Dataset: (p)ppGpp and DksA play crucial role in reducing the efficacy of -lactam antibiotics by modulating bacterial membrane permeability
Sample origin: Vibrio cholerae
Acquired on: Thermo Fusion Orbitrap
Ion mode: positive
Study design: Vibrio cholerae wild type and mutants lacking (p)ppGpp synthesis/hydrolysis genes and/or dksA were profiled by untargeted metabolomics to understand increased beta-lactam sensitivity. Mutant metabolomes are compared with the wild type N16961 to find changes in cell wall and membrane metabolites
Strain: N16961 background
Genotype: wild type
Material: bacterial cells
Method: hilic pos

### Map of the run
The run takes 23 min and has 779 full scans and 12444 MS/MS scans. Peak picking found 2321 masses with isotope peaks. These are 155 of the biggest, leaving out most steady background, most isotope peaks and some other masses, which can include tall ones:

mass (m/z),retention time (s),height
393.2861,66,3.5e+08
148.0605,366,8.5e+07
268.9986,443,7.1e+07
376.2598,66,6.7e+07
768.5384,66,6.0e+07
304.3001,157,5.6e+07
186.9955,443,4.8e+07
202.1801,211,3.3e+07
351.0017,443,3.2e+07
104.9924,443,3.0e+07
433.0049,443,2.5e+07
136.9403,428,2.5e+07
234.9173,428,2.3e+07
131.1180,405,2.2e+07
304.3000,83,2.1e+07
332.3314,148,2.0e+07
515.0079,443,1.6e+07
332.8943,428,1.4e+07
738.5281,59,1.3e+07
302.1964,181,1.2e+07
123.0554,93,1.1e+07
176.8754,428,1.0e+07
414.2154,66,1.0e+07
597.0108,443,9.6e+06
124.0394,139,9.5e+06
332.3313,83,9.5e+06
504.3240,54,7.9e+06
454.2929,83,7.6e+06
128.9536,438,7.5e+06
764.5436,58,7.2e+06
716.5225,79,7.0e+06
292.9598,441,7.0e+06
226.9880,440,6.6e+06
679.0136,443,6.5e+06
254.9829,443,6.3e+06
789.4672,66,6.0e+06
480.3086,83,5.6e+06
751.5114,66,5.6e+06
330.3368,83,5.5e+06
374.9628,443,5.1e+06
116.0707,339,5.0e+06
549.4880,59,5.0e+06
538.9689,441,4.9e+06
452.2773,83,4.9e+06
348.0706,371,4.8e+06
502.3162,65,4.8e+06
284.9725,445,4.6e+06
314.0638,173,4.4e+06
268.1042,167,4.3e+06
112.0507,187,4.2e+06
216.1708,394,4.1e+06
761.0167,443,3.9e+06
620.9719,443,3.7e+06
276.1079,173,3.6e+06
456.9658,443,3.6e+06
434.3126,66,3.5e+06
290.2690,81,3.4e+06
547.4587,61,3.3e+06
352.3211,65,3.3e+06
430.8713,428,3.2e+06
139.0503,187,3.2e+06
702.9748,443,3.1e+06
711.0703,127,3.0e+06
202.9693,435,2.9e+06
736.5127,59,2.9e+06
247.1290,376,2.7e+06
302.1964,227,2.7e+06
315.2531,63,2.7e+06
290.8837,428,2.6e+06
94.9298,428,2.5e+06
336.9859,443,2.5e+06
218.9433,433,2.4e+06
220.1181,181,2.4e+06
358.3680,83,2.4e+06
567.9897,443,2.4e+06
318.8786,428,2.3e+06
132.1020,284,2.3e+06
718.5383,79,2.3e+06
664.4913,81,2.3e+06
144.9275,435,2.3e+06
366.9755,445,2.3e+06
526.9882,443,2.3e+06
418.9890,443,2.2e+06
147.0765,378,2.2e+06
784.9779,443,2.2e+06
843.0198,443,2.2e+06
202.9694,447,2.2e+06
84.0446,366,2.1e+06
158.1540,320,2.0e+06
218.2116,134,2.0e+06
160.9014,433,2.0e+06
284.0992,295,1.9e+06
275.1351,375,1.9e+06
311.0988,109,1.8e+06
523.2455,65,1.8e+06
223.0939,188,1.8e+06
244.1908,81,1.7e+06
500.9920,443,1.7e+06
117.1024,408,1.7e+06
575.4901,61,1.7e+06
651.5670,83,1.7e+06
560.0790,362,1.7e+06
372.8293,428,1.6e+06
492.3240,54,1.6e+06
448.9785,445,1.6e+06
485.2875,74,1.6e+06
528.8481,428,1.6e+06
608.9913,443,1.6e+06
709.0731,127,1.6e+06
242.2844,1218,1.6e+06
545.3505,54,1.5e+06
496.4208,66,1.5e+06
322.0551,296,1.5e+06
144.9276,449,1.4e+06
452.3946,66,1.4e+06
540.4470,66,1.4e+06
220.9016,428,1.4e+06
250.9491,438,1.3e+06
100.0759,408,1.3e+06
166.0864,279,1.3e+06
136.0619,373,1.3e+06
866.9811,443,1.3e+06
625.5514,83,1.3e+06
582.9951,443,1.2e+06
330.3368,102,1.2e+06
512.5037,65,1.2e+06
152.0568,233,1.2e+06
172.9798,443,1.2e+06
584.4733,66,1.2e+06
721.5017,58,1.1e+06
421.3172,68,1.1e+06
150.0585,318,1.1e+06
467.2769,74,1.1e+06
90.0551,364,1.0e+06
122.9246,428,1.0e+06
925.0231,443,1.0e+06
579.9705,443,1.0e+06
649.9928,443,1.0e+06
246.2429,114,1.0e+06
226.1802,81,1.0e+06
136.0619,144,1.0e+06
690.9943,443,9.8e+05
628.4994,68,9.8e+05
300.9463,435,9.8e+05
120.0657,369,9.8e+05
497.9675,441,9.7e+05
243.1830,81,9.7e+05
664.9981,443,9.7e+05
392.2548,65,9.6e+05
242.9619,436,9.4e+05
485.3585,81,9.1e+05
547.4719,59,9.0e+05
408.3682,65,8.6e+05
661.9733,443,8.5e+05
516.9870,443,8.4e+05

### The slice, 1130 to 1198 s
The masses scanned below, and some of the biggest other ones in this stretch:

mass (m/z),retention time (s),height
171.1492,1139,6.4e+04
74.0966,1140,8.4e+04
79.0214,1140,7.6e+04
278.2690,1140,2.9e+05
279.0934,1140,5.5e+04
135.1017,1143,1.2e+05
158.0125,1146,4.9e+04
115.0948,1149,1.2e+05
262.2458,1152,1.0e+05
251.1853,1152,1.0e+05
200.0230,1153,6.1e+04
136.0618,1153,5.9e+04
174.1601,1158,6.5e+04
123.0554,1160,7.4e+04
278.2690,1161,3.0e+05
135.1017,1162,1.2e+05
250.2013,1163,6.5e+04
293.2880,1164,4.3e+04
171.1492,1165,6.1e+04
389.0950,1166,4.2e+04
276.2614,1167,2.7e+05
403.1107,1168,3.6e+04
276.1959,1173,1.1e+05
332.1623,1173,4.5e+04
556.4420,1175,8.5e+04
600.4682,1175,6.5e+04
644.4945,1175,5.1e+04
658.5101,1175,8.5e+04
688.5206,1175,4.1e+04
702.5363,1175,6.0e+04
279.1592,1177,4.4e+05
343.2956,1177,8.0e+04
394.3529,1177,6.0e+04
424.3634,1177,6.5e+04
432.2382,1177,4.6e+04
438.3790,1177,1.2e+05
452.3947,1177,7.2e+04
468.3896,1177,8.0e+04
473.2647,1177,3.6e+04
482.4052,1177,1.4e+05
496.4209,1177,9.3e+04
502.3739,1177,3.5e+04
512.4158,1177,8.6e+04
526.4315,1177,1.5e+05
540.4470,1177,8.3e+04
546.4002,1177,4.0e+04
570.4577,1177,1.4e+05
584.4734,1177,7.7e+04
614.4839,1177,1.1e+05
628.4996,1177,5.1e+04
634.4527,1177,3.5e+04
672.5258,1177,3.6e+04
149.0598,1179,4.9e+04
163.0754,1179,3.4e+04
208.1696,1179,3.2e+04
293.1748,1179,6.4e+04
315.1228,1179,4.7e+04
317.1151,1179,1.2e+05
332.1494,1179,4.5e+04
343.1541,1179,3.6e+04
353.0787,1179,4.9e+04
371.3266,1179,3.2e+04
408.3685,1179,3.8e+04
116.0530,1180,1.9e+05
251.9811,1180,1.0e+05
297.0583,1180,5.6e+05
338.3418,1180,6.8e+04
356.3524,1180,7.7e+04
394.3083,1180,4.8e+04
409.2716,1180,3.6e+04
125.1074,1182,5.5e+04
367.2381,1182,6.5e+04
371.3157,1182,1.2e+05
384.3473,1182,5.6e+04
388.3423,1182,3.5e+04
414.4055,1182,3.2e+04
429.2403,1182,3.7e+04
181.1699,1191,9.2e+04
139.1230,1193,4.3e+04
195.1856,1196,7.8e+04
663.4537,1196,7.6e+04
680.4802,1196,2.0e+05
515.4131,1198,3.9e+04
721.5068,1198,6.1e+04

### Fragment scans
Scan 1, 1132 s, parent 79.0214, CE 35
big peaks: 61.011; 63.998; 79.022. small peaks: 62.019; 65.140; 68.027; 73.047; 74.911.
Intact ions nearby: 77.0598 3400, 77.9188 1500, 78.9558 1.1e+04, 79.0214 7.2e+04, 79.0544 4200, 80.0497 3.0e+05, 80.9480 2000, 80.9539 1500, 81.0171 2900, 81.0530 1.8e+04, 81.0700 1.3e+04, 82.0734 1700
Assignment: [M+H]+ of C2H6OS, probably Dimethyl sulfoxide, C[S+](C)[O-]. A better scan would help confirm this. (p = 0.84).
Chance of each structure for C2H6OS [M+H]+:
  Dimethyl sulfoxide, C[S+](C)[O-], p=84%
  none of these, p=16%
Assigned peaks:
  79.022 = C2H7OS+ (precursor)
  61.011 = C2H5S+ (loss of H2O)

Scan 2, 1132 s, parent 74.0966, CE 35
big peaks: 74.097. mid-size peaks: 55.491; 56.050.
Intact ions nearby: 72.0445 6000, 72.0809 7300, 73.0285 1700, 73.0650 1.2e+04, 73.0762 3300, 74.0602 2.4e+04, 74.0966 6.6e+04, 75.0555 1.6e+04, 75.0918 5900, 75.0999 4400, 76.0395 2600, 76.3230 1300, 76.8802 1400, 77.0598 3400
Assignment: Ion formula C4H12N+; adduct and structure open. A better scan would help confirm this.

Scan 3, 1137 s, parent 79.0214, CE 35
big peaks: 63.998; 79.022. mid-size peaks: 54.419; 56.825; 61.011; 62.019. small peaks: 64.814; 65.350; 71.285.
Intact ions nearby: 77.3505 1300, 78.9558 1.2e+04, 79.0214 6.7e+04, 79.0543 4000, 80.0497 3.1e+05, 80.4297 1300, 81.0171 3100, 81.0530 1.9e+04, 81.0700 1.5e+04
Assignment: Tentatively Dimethyl sulfoxide, C[S+](C)[O-] (C2H6OS, [M+H]+). (p = 0.69).
Chance of each structure for C2H6OS [M+H]+:
  Dimethyl sulfoxide, C[S+](C)[O-], p=69%
  none of these, p=31%
Assigned peaks:
  79.022 = C2H7OS+ (precursor)
  61.011 = C2H5S+ (loss of H2O)

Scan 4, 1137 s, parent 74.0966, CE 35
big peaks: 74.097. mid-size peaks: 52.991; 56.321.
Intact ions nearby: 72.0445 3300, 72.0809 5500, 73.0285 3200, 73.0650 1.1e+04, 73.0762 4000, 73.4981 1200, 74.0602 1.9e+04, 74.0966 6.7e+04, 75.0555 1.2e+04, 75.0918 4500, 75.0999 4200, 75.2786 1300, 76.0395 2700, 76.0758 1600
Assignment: Ion formula C4H12N+; adduct and structure open. A better scan would help confirm this.

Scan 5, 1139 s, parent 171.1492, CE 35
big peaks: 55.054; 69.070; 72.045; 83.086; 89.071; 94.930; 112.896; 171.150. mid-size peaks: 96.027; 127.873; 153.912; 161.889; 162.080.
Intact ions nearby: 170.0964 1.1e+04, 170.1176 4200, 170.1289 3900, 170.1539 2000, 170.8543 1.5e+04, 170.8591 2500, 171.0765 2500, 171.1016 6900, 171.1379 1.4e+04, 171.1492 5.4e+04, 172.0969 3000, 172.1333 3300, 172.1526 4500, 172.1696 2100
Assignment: Tentatively 3-Cyclohexyl-1,1-dimethylurea, CN(C)C(=O)NC1CCCCC1 (C9H18N2O, [M+H]+). (p = 0.58).
Chance of each structure for C9H18N2O [M+H]+:
  3-Cyclohexyl-1,1-dimethylurea, CN(C)C(=O)NC1CCCCC1, p=58%
  N,N,4,4,6-pentamethyl-5,6-dihydro-1,3-oxazin-2-amine, CC1CC(C)(C)N=C(N(C)C)O1, p=5%
  none of these, p=37%
Assigned peaks:
  171.150 = C9H19N2O+ (precursor)
  89.071 = C3H9N2O+ (loss of C6H10)
  83.086 = C6H11+ (loss of C3H8N2O)
  72.045 = C3H6NO+ (loss of C6H13N)
  69.070 = C5H9+
  55.054 = C4H7+

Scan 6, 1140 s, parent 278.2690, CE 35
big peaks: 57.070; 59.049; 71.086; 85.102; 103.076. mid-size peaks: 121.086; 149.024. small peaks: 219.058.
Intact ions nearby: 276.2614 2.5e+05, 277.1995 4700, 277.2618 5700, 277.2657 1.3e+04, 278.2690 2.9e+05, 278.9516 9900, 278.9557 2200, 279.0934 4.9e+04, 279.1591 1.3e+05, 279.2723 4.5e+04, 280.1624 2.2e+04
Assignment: Tentatively 1-[2-(2-methoxyethoxy)ethoxy]decane, CCCCCCCCCCOCCOCCOC or a related isomer (C15H32O3, [M+NH4]+). (p = 0.52). Class: Organooxygen compounds.
Assigned peaks:
  121.086 = C5H13O3+
  103.076 = C5H11O2+
  85.102 = C6H13+
  71.086 = C5H11+
  59.049 = C3H7O+
  57.070 = C4H9+

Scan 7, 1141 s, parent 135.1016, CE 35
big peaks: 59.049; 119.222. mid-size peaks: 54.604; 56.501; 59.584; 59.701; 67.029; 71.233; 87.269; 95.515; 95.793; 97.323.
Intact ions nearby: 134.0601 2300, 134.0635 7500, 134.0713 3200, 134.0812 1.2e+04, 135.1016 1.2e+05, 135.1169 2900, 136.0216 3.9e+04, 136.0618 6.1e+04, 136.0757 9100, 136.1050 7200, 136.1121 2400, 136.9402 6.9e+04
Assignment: Ion formula C6H15O3+; adduct and structure open. A better scan would help confirm this. Some main peaks are unassigned, so the spectrum may be mixed.

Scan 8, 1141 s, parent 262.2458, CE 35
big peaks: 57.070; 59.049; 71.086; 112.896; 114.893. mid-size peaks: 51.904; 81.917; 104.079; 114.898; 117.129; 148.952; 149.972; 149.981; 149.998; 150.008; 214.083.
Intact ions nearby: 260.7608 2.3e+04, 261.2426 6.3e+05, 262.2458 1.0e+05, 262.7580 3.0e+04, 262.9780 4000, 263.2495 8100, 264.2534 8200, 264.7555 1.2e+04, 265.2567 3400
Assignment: Ion formula C15H33O3+; adduct and structure open. What was isolated is the M+1 isotope of that ion.

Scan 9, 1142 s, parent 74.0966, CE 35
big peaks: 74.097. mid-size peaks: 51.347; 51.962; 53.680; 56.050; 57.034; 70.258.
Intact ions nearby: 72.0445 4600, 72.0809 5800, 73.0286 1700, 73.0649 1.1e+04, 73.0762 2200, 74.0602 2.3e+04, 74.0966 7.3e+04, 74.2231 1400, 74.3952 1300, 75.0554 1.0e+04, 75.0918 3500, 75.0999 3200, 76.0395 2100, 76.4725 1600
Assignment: Ion formula probably C4H12N+.

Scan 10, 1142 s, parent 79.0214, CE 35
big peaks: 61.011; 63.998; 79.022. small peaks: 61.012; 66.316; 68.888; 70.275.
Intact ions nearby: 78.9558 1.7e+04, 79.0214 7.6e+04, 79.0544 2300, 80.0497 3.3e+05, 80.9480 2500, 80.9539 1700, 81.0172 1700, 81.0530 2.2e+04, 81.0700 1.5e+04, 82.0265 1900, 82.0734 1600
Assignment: Ion formula probably C2H7OS+. (p = 0.78).
Chance of each structure for C2H6OS [M+H]+:
  Dimethyl sulfoxide, C[S+](C)[O-], p=7%
  2-Mercaptoethanol, OCCS, p=4%
  1-sulfanylethanol, CC(O)S, p=3%
  none of these, p=86%
Assigned peaks:
  79.022 = C2H7OS+ (precursor)
  61.011 = C2H5S+ (loss of H2O)

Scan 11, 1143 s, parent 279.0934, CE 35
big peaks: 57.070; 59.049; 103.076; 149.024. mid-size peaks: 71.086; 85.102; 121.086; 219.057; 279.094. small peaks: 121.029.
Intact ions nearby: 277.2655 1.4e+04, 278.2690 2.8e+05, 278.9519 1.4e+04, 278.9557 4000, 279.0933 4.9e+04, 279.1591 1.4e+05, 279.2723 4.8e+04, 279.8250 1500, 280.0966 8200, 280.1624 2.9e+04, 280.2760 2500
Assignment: Ion formula probably C18H16OP+. Some main peaks are unassigned, so the spectrum may be mixed. The spectrum may be mixed.

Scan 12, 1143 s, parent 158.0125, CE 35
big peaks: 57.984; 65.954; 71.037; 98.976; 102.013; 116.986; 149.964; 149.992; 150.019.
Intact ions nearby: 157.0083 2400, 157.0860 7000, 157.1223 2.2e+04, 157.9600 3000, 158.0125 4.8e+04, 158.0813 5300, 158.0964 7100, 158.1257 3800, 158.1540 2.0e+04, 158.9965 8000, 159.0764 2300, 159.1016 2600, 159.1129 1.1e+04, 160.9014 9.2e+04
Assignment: Reads as inorganic or metal-containing ion. (p = 0.65)

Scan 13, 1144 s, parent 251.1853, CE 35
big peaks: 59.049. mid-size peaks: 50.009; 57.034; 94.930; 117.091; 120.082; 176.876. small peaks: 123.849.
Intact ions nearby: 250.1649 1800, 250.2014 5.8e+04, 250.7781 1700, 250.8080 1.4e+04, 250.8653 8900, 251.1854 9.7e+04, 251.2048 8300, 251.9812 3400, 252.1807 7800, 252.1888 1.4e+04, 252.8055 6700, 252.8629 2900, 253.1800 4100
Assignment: Tentatively Tetrapropylene glycol, CC(O)COC(C)COC(C)COC(C)CO (C12H26O5, [M+H]+). (p = 0.53). Class: Organooxygen compounds.
Chance of each structure for C12H26O5 [M+H]+:
  Tetrapropylene glycol, CC(O)COC(C)COC(C)COC(C)CO, p=53%
  CC(O)COC(C)COCC(C)OCC(C)O, p=6%
  1-[2-[2-(2-hydroxypropoxy)propoxy]propoxy]propan-2-ol, CC(O)COCC(C)OCC(C)OCC(C)O, p=5%
  CC(O)COCC(C)OC(C)COCC(C)O, p=5%
  3-[3-[3-(3-hydroxypropoxy)propoxy]propoxy]propan-1-ol, OCCCOCCCOCCCOCCCO, p=5%
  none of these, p=26%
Assigned peaks:
  117.091 = C6H13O2+
  59.049 = C3H7O+
  57.034 = C3H5O+

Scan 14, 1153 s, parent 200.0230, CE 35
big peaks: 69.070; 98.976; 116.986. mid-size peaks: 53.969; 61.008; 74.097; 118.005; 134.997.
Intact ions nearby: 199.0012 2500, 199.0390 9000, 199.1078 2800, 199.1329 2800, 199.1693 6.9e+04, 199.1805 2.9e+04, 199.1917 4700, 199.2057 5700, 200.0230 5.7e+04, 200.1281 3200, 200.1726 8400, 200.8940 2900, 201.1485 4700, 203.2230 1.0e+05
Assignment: Reads as inorganic or metal-containing ion. (p = 0.80)

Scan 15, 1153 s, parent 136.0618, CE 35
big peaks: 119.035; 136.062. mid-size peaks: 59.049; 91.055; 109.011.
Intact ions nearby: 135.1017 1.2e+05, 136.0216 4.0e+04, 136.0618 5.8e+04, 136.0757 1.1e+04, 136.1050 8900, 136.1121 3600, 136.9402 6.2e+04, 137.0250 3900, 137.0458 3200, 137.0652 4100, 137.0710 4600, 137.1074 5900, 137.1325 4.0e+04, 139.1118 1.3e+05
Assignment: Ion formula C5H6N5+; adduct and structure open. The spectrum may be mixed.

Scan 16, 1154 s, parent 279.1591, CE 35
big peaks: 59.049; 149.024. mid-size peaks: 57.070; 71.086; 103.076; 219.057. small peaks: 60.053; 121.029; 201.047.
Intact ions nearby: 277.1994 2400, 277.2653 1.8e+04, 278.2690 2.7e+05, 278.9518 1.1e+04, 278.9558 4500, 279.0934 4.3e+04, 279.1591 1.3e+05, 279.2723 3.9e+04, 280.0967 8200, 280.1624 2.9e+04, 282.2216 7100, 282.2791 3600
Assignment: Tentatively Octyl hydrogen phthalate, CCCCCCCCOC(=O)c1ccccc1C(=O)O or a related isomer (C16H22O4, [M+H]+). (p = 0.50). Class: Benzene and substituted derivatives.
Assigned peaks:
  149.024 = C8H5O3+
  121.029 = C7H5O2+
  103.076 = C5H11O2+
  71.086 = C5H11+
  59.049 = C3H7O+
  57.070 = C4H9+

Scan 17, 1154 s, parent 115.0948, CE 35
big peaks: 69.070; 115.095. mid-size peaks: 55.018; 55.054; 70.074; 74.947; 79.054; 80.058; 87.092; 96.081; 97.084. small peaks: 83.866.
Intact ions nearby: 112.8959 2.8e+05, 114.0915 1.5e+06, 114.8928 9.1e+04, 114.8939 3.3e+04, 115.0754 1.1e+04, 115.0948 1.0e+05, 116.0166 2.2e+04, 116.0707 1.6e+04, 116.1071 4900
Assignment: Tentatively Caprolactam, OC1=NCCCCC1 (C6H11NO, [M+H]+). What was isolated is the M+1 isotope of that ion. (p = 0.68) The spectrum may be mixed.

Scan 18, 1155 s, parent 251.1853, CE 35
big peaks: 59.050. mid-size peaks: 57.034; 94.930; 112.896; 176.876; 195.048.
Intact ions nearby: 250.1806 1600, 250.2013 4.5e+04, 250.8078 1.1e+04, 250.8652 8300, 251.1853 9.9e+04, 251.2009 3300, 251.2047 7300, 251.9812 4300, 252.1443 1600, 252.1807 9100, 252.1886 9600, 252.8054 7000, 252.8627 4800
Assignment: Tentatively Tetrapropylene glycol, CC(O)COC(C)COC(C)COC(C)CO (C12H26O5, [M+H]+). (p = 0.52). Class: Organooxygen compounds.
Chance of each structure for C12H26O5 [M+H]+:
  Tetrapropylene glycol, CC(O)COC(C)COC(C)COC(C)CO, p=52%
  CC(O)COC(C)COCC(C)OCC(C)O, p=6%
  1-[2-[2-(2-hydroxypropoxy)propoxy]propoxy]propan-2-ol, CC(O)COCC(C)OCC(C)OCC(C)O, p=5%
  CC(O)COCC(C)OC(C)COCC(C)O, p=5%
  3-[3-[3-(3-hydroxypropoxy)propoxy]propoxy]propan-1-ol, OCCCOCCCOCCCOCCCO, p=5%
  none of these, p=27%
Assigned peaks:
  59.050 = C3H7O+
  57.034 = C3H5O+

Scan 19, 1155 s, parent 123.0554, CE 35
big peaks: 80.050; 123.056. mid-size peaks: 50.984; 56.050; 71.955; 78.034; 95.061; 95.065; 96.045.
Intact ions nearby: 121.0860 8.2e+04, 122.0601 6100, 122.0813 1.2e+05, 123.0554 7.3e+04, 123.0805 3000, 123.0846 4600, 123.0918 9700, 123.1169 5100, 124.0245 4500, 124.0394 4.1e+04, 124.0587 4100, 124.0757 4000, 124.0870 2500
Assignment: Tentatively Nicotinamide, NC(=O)c1cccnc1 or a related isomer (C6H6N2O, [M+H]+). (p = 0.70). Class: Pyridines and derivatives.
Chance of each structure for C6H6N2O [M+H]+:
  Nicotinamide, NC(=O)c1cccnc1, p=43%
  none of these, p=57%
Assigned peaks:
  123.056 = C6H7N2O+ (precursor)
  96.045 = C5H6NO+ (loss of HCN)
  95.061 = C5H7N2+ (loss of CO)
  80.050 = C5H6N+ (loss of HNCO)
  78.034 = C5H4N+ (loss of CH3NO)
  56.050 = C3H6N+ (loss of C3HNO)

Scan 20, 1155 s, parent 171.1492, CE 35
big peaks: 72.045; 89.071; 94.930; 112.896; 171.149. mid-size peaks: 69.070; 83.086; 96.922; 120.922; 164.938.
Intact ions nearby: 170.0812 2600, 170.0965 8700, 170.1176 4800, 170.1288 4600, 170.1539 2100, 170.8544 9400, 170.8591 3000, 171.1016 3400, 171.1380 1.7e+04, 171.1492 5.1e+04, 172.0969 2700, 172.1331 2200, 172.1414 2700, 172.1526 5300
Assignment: Likely formula C9H18N2O ([M+H]+, ion C9H19N2O+). (p = 0.87).
Chance of each structure for C9H18N2O [M+H]+:
  3-Cyclohexyl-1,1-dimethylurea, CN(C)C(=O)NC1CCCCC1, p=49%
  none of these, p=51%
Assigned peaks:
  171.149 = C9H19N2O+ (precursor)
  89.071 = C3H9N2O+ (loss of C6H10)
  83.086 = C6H11+ (loss of C3H8N2O)
  72.045 = C3H6NO+ (loss of C6H13N)
  69.070 = C5H9+

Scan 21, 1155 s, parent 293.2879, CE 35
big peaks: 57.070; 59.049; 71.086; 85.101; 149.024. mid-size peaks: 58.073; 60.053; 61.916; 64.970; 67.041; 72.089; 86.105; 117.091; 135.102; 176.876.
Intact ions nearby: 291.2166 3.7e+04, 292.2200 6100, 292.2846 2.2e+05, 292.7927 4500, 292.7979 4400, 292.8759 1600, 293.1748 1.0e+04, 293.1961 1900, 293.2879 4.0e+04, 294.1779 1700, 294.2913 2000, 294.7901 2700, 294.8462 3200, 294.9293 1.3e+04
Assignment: Likely formula C16H34O3 ([M+NH4]+, ion C16H38NO3+). What was isolated is the M+1 isotope of that ion. (p = 0.89)

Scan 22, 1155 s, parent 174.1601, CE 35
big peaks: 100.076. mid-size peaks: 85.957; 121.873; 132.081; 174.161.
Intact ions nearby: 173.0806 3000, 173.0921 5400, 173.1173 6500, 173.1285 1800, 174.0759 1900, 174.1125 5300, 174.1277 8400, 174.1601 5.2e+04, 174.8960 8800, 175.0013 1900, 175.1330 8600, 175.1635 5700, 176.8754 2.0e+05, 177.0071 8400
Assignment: Ion formula probably C8H20N3O+. (p = 0.87).
Assigned peaks:
  174.161 = C8H20N3O+ (precursor)
  100.076 = C5H10NO+ (loss of C3H10N2)

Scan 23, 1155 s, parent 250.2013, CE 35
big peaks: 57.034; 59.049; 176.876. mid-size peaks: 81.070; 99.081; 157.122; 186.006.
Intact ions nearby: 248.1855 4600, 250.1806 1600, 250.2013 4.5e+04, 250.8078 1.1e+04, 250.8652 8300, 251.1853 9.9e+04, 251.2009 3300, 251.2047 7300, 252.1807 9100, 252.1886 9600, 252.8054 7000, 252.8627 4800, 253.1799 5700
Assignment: Ion formula probably C12H28NO4+. (p = 0.67).
Chance of each structure for C12H24O4 [M+NH4]+:
  C=CCOCC(C)OCC(C)OCC(C)O, p=31%
  2-[2-(2-prop-2-enoxypropoxy)propoxy]propan-1-ol, C=CCOC(C)COC(C)COC(C)CO, p=5%
  none of these, p=64%
Assigned peaks:
  157.122 = C9H17O2+
  99.081 = C6H11O+
  81.070 = C6H9+
  59.049 = C3H7O+
  57.034 = C3H5O+

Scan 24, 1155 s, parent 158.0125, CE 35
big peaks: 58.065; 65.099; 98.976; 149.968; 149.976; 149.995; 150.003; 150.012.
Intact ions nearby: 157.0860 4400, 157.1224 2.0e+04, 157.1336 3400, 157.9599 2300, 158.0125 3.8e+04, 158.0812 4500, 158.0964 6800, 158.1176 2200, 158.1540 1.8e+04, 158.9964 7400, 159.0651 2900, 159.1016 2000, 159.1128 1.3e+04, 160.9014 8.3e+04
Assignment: Reads as inorganic or metal-containing ion. A better scan would help confirm this. (p = 0.78)

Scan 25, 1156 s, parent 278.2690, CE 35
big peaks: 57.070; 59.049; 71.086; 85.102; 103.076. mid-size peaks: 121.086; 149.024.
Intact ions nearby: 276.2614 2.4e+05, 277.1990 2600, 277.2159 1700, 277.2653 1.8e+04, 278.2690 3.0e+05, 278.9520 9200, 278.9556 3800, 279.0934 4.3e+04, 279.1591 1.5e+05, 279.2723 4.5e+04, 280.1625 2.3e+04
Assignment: Tentatively 1-[2-(2-methoxyethoxy)ethoxy]decane, CCCCCCCCCCOCCOCCOC or a related isomer (C15H32O3, [M+NH4]+). (p = 0.52). Class: Organooxygen compounds.
Assigned peaks:
  121.086 = C5H13O3+
  103.076 = C5H11O2+
  85.102 = C6H13+
  71.086 = C5H11+
  59.049 = C3H7O+
  57.070 = C4H9+

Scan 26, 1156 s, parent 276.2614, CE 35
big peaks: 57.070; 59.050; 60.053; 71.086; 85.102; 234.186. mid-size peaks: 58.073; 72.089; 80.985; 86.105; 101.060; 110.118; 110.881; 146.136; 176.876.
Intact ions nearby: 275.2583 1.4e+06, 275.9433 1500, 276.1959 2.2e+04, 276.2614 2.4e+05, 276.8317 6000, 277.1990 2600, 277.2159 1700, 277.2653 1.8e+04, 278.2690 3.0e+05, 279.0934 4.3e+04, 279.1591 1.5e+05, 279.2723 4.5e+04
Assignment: Likely formula C16H34O3 ([M+H]+, ion C16H35O3+). What was isolated is the M+1 isotope of that ion. (p = 0.92)

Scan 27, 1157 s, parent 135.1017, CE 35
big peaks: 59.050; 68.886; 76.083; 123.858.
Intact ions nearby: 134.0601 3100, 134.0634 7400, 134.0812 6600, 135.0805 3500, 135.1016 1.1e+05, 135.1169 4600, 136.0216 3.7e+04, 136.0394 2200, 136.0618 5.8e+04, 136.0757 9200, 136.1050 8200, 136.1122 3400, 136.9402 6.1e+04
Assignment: Likely formula C6H14O3 ([M+H]+, ion C6H15O3+). (p = 0.78).
Chance of each structure for C6H14O3 [M+H]+:
  1,2,6-Hexanetriol, OCCCCC(O)CO, p=34%
  Diglyme, COCCOCCOC, p=18%
  poly(propylene glycol) macromolecule, CC(O)COC(C)CO, p=8%
  none of these, p=40%
Assigned peaks:
  59.050 = C3H7O+ (loss of C3H8O2)

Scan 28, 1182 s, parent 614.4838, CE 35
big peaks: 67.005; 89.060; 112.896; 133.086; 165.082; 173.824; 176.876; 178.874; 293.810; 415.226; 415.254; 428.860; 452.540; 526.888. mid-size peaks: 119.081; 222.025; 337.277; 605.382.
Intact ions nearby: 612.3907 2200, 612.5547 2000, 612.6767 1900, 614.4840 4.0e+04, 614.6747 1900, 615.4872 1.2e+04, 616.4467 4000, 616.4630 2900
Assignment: Ion formula probably C31H68NO10+.

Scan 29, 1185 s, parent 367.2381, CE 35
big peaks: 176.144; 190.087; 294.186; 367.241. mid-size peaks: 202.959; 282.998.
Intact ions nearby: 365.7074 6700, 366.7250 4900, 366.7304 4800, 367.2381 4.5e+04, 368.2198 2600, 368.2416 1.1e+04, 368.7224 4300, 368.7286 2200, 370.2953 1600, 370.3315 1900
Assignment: 2-Benzyl-2-dimethylamino-1-(4-morpholinophenyl)-1-butanone, CCC(Cc1ccccc1)(C(=O)c1ccc(N2CCOCC2)cc1)N(C)C; C23H30N2O2, [M+H]+. No standard was run. (p = 0.91). Class: Oxazinanes.
Chance of each structure for C23H30N2O2 [M+H]+:
  2-Benzyl-2-dimethylamino-1-(4-morpholinophenyl)-1-butanone, CCC(Cc1ccccc1)(C(=O)c1ccc(N2CCOCC2)cc1)N(C)C, p=91%
  none of these, p=9%
Assigned peaks:
  367.241 = C23H31N2O2+ (precursor)
  294.186 = C20H24NO+ (loss of C3H7NO)
  190.087 = C11H12NO2+ (*C(=O)c1ccc(N2CCOCC2)cc1)
  176.144 = C12H18N+ (*C(CC)(Cc1ccccc1)N(C)C)

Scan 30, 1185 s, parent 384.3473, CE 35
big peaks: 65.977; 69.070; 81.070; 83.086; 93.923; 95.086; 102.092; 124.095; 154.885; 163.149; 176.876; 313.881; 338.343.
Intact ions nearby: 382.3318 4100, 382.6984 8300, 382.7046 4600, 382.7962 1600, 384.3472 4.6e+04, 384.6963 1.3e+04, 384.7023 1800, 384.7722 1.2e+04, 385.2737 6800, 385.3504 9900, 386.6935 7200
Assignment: Ion formula C23H46NO3+; adduct and structure open. (p = 0.99).
Chance of each structure for C23H45NO3 [M+H]+:
  Serinolamide A, CCCCCCCCCCCCCC=CCCC(=O)N(C)C(CO)COC, p=19%
  N-[1-hydroxy-2-(hydroxymethyl)butan-2-yl]octadec-9-enamide, CCCCCCCCC=CCCCCCCCC(=O)NC(CC)(CO)CO, p=3%
  none of these, p=78%
Assigned peaks:
  338.343 = C22H44NO+ (loss of CH2O2)
  163.149 = C12H19+
  102.092 = C5H12NO+
  95.086 = C7H11+
  83.086 = C6H11+
  81.070 = C6H9+
  69.070 = C5H9+

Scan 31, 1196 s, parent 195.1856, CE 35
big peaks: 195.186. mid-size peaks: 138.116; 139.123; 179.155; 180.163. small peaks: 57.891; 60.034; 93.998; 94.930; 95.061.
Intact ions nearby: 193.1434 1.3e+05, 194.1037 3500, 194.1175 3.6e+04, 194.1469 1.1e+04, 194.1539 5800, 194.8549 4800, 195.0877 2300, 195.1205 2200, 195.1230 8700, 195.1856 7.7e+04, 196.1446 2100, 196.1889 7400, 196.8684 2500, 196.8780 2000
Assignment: Ion formula C12H23N2+; adduct and structure open. (p = 0.99).
Assigned peaks:
  195.186 = C12H23N2+ (precursor)
  179.155 = C11H19N2+ (loss of CH4)
  139.123 = C8H15N2+ (loss of C4H8)
  95.061 = C5H7N2+

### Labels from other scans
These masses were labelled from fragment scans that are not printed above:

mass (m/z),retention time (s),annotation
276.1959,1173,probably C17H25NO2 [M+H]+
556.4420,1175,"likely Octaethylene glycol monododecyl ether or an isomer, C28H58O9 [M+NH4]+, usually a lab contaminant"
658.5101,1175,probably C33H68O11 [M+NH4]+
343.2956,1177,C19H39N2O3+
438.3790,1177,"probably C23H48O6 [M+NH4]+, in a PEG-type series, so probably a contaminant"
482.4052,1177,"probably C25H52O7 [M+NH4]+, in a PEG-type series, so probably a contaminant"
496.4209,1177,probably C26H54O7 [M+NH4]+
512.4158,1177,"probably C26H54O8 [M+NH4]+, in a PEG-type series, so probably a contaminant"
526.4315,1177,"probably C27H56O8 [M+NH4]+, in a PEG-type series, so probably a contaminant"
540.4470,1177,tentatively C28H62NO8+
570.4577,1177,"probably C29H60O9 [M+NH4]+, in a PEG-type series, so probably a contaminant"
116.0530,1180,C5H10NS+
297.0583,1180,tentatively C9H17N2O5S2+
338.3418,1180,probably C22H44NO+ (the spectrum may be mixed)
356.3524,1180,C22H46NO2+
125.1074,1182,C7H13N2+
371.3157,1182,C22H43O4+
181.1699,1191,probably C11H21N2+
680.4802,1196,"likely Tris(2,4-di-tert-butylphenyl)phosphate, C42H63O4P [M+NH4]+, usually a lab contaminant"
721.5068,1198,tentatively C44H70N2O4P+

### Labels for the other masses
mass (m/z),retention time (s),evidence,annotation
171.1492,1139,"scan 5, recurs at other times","tentatively 3-Cyclohexyl-1,1-dimethylurea, C9H18N2O [M+H]+ (perhaps background, or a peak's tail)"
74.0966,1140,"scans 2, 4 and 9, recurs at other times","probably C4H12N+ (perhaps background, or a peak's tail)"
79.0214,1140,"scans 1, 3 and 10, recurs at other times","likely Dimethyl sulfoxide, C2H6OS [M+H]+, usually a lab contaminant (perhaps background, or a peak's tail)"
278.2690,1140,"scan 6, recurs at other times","tentatively 1-[2-(2-methoxyethoxy)ethoxy]decane or an isomer, C15H32O3 [M+NH4]+, usually a lab contaminant (perhaps background, or a peak's tail)"
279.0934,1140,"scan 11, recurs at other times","tentatively C18H16OP+ (the spectrum may be mixed) (perhaps background, or a peak's tail)"
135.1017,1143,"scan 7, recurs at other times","probably C6H15O3+ (the spectrum may be mixed) (perhaps background, or a peak's tail)"
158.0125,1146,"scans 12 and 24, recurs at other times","probably an inorganic or metal-containing ion (perhaps background, or a peak's tail)"
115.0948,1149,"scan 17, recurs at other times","perhaps an isotope peak of C6H12NO+ (perhaps background, or a peak's tail)"
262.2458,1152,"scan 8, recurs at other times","perhaps an isotope peak of C15H33O3+ (perhaps background, or a peak's tail)"
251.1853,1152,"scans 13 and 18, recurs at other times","tentatively Tetrapropylene glycol, C12H26O5 [M+H]+, usually a lab contaminant (perhaps background, or a peak's tail)"
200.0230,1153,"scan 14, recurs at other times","probably an inorganic or metal-containing ion (perhaps background, or a peak's tail)"
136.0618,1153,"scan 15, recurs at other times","probably C5H6N5+ (the spectrum may be mixed) (perhaps background, or a peak's tail)"
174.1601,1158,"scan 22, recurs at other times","tentatively C8H20N3O+ (perhaps background, or a peak's tail)"
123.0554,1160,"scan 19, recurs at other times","tentatively Nicotinamide or an isomer, C6H6N2O [M+H]+ (perhaps background, or a peak's tail)"
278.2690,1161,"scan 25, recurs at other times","tentatively 1-[2-(2-methoxyethoxy)ethoxy]decane or an isomer, C15H32O3 [M+NH4]+, usually a lab contaminant (perhaps background, or a peak's tail)"
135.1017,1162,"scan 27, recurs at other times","probably C6H14O3 [M+H]+ (perhaps background, or a peak's tail)"
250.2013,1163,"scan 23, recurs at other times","tentatively C12H28NO4+ (perhaps background, or a peak's tail)"
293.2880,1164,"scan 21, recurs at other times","perhaps an isotope peak of C16H38NO3+ (perhaps background, or a peak's tail)"
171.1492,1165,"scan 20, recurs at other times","probably C9H18N2O [M+H]+ (perhaps background, or a peak's tail)"
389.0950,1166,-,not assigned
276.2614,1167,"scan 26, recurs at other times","perhaps an isotope peak of C16H35O3+ (perhaps background, or a peak's tail)"
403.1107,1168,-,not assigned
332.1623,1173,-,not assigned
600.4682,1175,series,"probably an ethoxylated polymer, in a series 44.026 Da apart in neutral mass"
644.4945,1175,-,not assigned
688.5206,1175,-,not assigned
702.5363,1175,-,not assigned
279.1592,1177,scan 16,"tentatively Octyl hydrogen phthalate or an isomer, C16H22O4 [M+H]+, usually a lab contaminant"
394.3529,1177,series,"probably an ethoxylated polymer, in a series 44.026 Da apart in neutral mass"
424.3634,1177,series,"probably an ethoxylated polymer, in a series 44.026 Da apart in neutral mass"
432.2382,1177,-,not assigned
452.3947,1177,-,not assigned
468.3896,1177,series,"probably an ethoxylated polymer, in a series 44.026 Da apart in neutral mass"
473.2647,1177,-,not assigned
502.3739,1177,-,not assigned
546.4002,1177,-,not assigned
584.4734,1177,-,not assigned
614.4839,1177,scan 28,tentatively C31H68NO10+
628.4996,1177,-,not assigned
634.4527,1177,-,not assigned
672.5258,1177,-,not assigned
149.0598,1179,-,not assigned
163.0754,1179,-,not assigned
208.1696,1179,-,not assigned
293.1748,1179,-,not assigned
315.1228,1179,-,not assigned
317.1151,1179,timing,"probably [M+K]+ of the molecule that gives 279.1592 (tentatively Octyl hydrogen phthalate or an isomer), usually a lab contaminant"
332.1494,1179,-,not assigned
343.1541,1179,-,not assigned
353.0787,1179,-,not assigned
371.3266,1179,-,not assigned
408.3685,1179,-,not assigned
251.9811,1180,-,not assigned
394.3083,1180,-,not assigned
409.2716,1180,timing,probably [M+K]+ of the molecule that gives 371.3157 (C22H42O4)
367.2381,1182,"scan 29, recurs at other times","2-Benzyl-2-dimethylamino-1-(4-morpholinophenyl)-1-butanone, C23H30N2O2 [M+H]+, usually a lab contaminant (perhaps background, or a peak's tail)"
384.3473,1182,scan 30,C23H46NO3+
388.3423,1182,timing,probably [M+NH4]+ of the molecule that gives 371.3157 (C22H42O4)
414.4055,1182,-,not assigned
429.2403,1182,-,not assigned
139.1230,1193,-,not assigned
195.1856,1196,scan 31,C12H23N2+
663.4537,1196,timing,"probably [M+H]+ of the molecule that gives 680.4802 (likely Tris(2,4-di-tert-butylphenyl)phosphate), usually a lab contaminant"
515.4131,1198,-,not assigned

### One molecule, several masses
- At 1177 s, 2 masses probably come from one molecule, tentatively Octyl hydrogen phthalate or an isomer (C16H22O4), usually a lab contaminant: 279.1592 [M+H]+ and 317.1151 [M+K]+.
- At 1182 s, 3 masses probably come from one molecule, C22H42O4: 371.3157 [M+H]+, 388.3423 [M+NH4]+ and 409.2716 [M+K]+.
- At 1196 s, 2 masses probably come from one molecule, likely Tris(2,4-di-tert-butylphenyl)phosphate (C42H63O4P), usually a lab contaminant: 680.4802 [M+NH4]+ and 663.4537 [M+H]+.